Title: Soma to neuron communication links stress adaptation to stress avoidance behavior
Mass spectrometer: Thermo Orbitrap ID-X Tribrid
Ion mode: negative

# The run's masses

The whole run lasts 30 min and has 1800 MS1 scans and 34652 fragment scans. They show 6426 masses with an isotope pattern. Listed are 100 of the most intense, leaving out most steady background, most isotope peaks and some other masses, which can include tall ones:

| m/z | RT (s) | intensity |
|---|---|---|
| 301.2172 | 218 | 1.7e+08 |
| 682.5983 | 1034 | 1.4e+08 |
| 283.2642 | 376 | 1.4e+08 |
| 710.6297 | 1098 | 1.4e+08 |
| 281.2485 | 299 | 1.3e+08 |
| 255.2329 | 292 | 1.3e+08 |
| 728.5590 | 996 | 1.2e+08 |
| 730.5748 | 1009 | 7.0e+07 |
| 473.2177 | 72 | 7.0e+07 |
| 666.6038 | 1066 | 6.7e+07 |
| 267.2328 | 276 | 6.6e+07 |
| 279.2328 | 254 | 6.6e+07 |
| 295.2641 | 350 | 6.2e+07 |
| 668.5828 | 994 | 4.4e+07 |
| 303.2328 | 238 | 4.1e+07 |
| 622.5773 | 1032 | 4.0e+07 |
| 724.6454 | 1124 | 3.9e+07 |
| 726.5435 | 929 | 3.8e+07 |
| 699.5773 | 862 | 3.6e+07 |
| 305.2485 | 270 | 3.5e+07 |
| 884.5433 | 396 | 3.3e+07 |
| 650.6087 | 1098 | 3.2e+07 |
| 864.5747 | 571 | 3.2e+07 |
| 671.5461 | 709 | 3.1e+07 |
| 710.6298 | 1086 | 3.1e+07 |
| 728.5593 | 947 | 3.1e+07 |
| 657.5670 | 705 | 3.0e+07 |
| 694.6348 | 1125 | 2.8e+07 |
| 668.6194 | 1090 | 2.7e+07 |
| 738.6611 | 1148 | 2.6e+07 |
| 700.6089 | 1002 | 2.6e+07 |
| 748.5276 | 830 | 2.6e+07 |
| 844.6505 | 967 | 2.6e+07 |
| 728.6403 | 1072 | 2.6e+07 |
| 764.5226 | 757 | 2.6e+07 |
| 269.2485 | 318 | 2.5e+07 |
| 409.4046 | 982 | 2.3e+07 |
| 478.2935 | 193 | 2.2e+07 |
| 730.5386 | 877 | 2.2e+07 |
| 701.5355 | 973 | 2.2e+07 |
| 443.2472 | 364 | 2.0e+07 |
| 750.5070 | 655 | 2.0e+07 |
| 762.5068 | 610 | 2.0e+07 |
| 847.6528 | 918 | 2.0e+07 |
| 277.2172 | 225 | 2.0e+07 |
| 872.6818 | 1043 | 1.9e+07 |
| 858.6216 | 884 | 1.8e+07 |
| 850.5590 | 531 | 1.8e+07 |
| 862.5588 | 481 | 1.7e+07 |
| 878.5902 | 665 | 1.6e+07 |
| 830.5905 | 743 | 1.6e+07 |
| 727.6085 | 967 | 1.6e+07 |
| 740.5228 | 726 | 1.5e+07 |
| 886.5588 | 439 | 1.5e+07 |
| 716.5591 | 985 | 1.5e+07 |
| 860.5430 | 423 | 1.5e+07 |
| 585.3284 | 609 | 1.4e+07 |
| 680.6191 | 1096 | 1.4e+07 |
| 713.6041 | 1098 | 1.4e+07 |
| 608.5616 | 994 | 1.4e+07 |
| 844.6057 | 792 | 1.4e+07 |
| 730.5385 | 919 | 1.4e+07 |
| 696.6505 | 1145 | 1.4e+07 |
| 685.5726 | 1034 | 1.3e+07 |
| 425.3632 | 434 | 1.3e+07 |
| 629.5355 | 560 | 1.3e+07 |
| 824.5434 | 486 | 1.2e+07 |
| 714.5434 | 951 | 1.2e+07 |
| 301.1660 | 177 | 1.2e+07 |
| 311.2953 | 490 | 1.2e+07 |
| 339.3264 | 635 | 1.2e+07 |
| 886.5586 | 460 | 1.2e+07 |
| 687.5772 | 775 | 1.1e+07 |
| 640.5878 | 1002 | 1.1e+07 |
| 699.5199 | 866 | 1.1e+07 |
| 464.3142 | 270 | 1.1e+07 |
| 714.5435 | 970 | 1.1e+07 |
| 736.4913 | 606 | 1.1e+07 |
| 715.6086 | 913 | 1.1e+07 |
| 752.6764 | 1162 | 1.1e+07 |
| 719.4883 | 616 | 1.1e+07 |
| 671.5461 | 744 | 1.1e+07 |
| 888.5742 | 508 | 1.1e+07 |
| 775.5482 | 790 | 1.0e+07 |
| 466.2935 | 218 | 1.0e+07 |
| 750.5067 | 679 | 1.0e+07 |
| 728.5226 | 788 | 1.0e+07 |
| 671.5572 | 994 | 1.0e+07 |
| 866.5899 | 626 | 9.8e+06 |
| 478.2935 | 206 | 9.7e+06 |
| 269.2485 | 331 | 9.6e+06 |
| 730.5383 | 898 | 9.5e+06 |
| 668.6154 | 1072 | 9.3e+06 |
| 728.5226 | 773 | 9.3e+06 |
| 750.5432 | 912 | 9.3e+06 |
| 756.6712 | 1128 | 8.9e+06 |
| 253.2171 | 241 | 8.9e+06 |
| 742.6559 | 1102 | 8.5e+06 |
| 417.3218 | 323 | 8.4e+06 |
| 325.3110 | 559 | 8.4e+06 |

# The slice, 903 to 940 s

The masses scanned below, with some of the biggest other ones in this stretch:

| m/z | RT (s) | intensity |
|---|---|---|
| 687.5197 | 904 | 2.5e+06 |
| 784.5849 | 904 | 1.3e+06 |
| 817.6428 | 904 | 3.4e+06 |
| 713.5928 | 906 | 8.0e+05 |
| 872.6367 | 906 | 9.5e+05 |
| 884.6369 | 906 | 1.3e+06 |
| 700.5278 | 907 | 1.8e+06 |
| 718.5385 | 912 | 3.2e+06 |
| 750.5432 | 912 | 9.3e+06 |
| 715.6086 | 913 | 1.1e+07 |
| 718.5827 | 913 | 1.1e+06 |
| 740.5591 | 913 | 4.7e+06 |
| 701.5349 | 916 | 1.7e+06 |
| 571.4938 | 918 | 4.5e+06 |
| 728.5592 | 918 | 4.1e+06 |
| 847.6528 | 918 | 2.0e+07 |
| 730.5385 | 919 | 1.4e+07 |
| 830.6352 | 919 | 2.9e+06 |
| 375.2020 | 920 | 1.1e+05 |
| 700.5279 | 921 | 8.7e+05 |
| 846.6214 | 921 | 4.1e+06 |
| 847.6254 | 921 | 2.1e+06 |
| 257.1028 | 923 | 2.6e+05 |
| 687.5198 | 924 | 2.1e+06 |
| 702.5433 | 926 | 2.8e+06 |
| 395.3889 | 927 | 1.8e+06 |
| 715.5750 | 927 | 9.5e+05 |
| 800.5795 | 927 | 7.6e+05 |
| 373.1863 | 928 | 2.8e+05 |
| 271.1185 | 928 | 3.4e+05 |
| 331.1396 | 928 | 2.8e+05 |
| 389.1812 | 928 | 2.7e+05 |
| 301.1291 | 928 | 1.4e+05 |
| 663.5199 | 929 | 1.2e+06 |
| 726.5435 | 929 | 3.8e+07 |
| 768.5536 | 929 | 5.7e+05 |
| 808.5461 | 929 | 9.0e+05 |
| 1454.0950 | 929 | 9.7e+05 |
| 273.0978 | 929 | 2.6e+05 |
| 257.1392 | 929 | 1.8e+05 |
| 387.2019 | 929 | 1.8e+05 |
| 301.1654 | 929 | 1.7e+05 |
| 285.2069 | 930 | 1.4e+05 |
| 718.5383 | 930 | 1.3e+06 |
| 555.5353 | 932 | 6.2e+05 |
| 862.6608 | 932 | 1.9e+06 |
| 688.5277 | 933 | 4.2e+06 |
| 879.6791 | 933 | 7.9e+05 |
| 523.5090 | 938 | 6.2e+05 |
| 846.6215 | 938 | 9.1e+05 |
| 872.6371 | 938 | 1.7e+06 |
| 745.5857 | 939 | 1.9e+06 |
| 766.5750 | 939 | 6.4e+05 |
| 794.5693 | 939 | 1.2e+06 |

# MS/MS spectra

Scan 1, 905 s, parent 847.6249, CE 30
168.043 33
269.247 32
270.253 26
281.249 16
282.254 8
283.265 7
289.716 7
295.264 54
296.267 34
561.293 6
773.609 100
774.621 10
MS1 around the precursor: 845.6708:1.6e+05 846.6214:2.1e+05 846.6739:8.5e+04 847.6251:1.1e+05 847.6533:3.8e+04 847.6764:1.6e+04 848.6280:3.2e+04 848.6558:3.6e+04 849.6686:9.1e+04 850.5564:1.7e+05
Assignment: The ion is C46H89NO10P-. The selected precursor is its M+1 isotope peak.

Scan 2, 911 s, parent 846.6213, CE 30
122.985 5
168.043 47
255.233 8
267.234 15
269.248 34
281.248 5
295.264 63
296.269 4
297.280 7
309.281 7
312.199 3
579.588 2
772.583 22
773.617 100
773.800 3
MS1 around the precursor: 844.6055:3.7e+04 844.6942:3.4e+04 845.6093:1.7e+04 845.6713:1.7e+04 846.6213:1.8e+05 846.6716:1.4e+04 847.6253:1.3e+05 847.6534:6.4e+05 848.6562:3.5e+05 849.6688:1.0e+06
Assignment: Fragments are those of a phosphatidylcholine. Mass fits PC 17:0_19:1, C44H86NO8P, as [M+CH3COO]-. Chain lengths come from the fragments; sn-positions and double-bond positions are open.
Fragment ions:
- 122.985 C2H4O4P-
- 168.043 C4H11NO4P-
- 255.233 C16H31O2-
- 267.234 C17H31O2-
- 269.248 C17H33O2-
- 281.248 C18H33O2-
- 295.264 C19H35O2-
- 297.280 C19H37O2-
- 309.281 C20H37O2-

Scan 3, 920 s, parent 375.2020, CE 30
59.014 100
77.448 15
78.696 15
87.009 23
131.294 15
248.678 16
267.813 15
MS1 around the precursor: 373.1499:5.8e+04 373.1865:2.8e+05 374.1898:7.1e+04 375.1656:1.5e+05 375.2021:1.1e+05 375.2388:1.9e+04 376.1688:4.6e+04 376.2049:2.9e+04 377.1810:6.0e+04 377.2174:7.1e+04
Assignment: The ion is C18H31O8-. The spectrum may be mixed.
Fragment ions:
- 59.014 C2H3O2-
- 87.009 C3H3O3-

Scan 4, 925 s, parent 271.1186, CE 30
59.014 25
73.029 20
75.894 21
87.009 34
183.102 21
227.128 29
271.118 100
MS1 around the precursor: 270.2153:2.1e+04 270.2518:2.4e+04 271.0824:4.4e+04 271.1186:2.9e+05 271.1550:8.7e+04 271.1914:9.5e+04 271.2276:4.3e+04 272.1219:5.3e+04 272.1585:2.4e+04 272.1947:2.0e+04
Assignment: The ion is C13H19O6-.
Fragment ions:
- 59.014 C2H3O2-
- 73.029 C3H5O2-
- 87.009 C3H3O3-
- 183.102 C10H15O3-
- 227.128 C12H19O4-
- 271.118 precursor

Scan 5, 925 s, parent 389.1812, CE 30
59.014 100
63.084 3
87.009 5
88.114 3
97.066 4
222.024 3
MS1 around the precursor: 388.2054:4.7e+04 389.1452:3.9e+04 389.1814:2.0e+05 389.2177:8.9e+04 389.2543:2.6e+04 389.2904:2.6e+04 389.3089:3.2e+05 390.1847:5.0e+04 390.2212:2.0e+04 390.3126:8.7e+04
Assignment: The ion is C18H29O9-.
Fragment ions:
- 59.014 C2H3O2-
- 87.009 C3H3O3-
- 97.066 C6H9O-

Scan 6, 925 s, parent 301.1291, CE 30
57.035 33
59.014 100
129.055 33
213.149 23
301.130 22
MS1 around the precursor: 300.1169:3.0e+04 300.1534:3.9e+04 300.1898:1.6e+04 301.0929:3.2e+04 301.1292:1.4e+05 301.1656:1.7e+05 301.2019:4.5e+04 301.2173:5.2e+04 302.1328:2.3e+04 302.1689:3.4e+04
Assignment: The ion is C14H21O7-.
Fragment ions:
- 57.035 C3H5O-
- 59.014 C2H3O2-
- 129.055 C6H9O3-
- 213.149 C12H21O3-
- 301.130 precursor

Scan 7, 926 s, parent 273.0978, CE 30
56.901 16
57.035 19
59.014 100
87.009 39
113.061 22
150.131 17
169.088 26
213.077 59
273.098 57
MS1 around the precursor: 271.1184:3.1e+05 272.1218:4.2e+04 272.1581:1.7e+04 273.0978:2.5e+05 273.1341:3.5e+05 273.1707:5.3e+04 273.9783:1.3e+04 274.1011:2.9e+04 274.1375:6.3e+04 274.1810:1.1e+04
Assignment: The ion is C12H17O7-.
Fragment ions:
- 57.035 C3H5O-
- 59.014 C2H3O2-
- 87.009 C3H3O3-
- 113.061 C6H9O2-
- 169.088 C9H13O3-
- 213.077 C10H13O5-
- 273.098 precursor

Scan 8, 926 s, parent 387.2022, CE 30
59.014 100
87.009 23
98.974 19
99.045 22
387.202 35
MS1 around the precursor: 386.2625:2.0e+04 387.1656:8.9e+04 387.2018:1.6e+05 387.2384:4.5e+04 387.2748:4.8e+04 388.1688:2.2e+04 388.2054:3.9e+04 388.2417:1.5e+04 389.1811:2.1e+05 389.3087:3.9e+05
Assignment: The ion is C19H31O8-.
Fragment ions:
- 59.014 C2H3O2-
- 87.009 C3H3O3-
- 99.045 C5H7O2-
- 387.202 precursor

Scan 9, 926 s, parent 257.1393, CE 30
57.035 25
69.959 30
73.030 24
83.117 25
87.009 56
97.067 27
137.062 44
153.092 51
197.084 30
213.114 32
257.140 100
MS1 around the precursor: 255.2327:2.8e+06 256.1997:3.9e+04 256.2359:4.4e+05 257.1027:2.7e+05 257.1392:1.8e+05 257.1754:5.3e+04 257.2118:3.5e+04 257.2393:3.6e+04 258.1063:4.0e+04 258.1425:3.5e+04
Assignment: The ion is C13H21O5-.
Fragment ions:
- 57.035 C3H5O-
- 73.030 C3H5O2-
- 87.009 C3H3O3-
- 97.067 C6H9O-
- 137.062 C8H9O2-
- 153.092 C9H13O2-
- 257.140 precursor

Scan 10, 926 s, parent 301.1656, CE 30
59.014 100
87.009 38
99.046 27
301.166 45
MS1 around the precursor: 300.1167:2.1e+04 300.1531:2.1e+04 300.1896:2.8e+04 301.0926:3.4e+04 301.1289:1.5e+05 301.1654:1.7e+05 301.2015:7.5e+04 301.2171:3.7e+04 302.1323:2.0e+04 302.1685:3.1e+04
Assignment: The ion is C15H25O6-.
Fragment ions:
- 59.014 C2H3O2-
- 87.009 C3H3O3-
- 99.046 C5H7O2-
- 301.166 precursor

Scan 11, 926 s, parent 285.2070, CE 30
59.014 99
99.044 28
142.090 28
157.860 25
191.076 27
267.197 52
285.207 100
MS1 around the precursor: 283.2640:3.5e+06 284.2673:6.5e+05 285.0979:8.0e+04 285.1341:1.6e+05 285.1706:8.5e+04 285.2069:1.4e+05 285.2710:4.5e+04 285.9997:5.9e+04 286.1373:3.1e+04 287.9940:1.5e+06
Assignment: The ion is C16H29O4-.
Fragment ions:
- 59.014 C2H3O2-
- 99.044 C5H7O2-
- 267.197 C16H27O3-
- 285.207 precursor

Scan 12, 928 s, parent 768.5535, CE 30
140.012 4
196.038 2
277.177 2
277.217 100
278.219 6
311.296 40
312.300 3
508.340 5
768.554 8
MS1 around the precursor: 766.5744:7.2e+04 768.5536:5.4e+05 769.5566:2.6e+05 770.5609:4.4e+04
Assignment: phosphatidylethanolamine; PE 18:3_20:0; C43H80NO8P; [M-H]-.
Fragment ions:
- 140.012 C2H7NO4P-
- 277.217 C18H29O2-
- 311.296 C20H39O2-
- 508.340 C25H51NO7P-
- 768.554 precursor

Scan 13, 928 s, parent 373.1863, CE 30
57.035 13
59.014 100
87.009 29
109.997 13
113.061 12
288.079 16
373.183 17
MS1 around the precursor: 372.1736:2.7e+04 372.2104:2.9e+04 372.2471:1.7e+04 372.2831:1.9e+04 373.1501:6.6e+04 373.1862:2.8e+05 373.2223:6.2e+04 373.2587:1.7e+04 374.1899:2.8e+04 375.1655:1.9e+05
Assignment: The ion is C18H29O8-.
Fragment ions:
- 57.035 C3H5O-
- 59.014 C2H3O2-
- 87.009 C3H3O3-
- 113.061 C6H9O2-
- 373.183 precursor

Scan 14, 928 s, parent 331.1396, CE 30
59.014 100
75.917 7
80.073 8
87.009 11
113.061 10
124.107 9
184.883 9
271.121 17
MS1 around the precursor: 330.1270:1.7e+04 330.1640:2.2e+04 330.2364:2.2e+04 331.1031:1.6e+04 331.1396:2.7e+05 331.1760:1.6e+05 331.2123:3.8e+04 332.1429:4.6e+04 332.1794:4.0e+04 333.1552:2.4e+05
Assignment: The ion is C15H23O8-.
Fragment ions:
- 59.014 C2H3O2-
- 87.009 C3H3O3-
- 113.061 C6H9O2-

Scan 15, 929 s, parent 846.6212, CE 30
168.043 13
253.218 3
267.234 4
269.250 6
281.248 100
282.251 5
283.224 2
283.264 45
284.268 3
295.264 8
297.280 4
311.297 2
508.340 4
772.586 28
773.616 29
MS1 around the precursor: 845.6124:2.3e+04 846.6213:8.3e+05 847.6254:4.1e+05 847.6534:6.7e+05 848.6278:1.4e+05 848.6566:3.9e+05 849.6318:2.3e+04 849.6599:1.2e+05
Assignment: Level 3: PC 18:0_18:1 | C44H86NO8P | [M+CH3COO]-.
Fragment ions:
- 168.043 C4H11NO4P-
- 267.234 C17H31O2-
- 281.248 C18H33O2-
- 283.264 C18H35O2-
- 295.264 C19H35O2-
- 297.280 C19H37O2-
- 508.340 C25H51NO7P-
- 772.586 C43H83NO8P-

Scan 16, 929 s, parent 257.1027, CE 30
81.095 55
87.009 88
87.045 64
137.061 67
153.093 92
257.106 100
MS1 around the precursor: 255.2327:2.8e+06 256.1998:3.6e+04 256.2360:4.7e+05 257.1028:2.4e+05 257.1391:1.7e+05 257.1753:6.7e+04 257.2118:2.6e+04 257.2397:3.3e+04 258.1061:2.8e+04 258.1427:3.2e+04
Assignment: The ion is C12H17O6-.
Fragment ions:
- 87.009 C3H3O3-
- 87.045 C4H7O2-
- 137.061 C8H9O2-
- 153.093 C9H13O2-

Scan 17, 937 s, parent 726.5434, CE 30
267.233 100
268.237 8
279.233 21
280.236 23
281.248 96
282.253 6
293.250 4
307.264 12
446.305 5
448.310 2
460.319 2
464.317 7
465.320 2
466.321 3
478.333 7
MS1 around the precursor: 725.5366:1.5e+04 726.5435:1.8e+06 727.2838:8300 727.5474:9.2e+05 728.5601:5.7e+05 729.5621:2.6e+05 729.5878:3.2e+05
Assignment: Likely formula C41H78NO7P ([M-H]-, ion C41H77NO7P-).
Fragment ions:
- 267.233 C17H31O2-
- 279.233 C18H31O2-
- 281.248 C18H33O2-
- 307.264 C20H35O2-
- 446.305 C23H45NO5P-

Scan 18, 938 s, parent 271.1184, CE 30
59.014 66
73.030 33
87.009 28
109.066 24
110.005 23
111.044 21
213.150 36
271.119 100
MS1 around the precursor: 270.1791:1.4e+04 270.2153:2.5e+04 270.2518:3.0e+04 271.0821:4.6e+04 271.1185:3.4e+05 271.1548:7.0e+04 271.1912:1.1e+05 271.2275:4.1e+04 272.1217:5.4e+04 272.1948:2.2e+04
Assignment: The ion is C13H19O6-.
Fragment ions:
- 59.014 C2H3O2-
- 73.030 C3H5O2-
- 87.009 C3H3O3-
- 109.066 C7H9O-
- 271.119 precursor

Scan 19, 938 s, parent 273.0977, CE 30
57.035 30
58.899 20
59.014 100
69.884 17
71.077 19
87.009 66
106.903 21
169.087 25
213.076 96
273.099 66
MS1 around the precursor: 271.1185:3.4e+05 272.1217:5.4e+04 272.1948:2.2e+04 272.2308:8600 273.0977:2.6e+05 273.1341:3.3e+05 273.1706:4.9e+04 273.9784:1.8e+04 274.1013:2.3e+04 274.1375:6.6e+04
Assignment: The ion is C12H17O7-.
Fragment ions:
- 57.035 C3H5O-
- 59.014 C2H3O2-
- 87.009 C3H3O3-
- 169.087 C9H13O3-
- 213.076 C10H13O5-
- 273.099 precursor

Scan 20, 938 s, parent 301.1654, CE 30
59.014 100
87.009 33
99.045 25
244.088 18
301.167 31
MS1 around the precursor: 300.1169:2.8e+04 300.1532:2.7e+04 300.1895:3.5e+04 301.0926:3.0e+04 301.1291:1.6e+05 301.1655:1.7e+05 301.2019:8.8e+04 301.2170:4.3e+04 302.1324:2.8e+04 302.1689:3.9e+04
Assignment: The ion is C15H25O6-.
Fragment ions:
- 59.014 C2H3O2-
- 87.009 C3H3O3-
- 99.045 C5H7O2-
- 301.167 precursor

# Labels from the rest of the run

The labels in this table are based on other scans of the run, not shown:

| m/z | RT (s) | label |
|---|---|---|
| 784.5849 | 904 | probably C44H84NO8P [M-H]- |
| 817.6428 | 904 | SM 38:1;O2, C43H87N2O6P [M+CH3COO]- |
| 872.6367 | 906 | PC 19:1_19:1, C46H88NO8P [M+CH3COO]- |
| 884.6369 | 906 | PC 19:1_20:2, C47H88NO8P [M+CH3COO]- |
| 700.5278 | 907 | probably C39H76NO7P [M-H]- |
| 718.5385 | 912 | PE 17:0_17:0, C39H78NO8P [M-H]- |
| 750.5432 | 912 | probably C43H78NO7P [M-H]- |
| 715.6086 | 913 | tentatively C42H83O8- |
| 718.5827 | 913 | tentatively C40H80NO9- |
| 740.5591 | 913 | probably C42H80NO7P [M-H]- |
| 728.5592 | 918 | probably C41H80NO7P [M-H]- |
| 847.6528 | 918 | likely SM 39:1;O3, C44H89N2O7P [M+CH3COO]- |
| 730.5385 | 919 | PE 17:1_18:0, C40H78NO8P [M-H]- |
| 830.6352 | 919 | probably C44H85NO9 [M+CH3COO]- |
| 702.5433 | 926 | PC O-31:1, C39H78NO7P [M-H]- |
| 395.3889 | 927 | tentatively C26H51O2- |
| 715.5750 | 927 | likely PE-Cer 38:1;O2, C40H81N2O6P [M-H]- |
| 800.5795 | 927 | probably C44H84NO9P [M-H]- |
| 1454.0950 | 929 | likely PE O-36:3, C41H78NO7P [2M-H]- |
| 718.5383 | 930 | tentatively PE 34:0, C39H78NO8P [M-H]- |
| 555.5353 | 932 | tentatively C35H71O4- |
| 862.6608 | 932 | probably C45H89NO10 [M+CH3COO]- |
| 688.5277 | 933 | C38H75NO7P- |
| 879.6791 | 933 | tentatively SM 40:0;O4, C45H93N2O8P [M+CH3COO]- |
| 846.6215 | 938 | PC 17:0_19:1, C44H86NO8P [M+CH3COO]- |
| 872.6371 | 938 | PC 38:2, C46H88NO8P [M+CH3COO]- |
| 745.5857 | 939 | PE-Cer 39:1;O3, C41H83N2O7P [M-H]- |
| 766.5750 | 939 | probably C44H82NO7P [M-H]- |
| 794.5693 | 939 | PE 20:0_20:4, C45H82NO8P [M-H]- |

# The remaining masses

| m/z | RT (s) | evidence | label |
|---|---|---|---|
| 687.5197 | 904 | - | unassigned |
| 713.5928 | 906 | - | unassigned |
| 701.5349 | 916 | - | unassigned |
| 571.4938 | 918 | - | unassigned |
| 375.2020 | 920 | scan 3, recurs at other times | C18H31O8- (the spectrum may be mixed) (perhaps background, or a peak's tail) |
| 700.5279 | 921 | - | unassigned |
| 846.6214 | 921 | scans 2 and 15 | PC 17:0_19:1, C44H86NO8P [M+CH3COO]- |
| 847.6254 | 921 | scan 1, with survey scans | probably an isotope peak of 846.6214 |
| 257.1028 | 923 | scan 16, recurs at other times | C12H17O6- (perhaps background, or a peak's tail) |
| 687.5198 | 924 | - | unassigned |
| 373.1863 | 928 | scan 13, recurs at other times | C18H29O8- (perhaps background, or a peak's tail) |
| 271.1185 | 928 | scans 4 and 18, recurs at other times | C13H19O6- (perhaps background, or a peak's tail) |
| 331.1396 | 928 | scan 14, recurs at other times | C15H23O8- (perhaps background, or a peak's tail) |
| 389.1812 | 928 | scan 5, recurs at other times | C18H29O9- (perhaps background, or a peak's tail) |
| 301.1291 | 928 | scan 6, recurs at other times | C14H21O7- (perhaps background, or a peak's tail) |
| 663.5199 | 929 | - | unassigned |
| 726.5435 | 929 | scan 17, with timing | probably [M-H]- of the molecule that gives 1454.0950 (likely PE O-36:3) |
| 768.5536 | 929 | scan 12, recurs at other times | PE 18:3_20:0, C43H80NO8P [M-H]- (perhaps background, or a peak's tail) |
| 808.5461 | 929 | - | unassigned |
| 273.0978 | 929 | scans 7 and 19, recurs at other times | C12H17O7- (perhaps background, or a peak's tail) |
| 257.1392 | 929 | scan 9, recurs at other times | C13H21O5- (perhaps background, or a peak's tail) |
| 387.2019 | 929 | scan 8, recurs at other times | C19H31O8- (perhaps background, or a peak's tail) |
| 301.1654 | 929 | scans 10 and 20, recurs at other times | C15H25O6- (perhaps background, or a peak's tail) |
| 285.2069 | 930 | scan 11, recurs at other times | C16H29O4- (perhaps background, or a peak's tail) |
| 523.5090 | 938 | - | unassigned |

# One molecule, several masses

- At 929 s, 2 masses probably come from one molecule, likely PE O-36:3 (C41H78NO7P): 1454.0950 [2M-H]- and 726.5435 [M-H]-.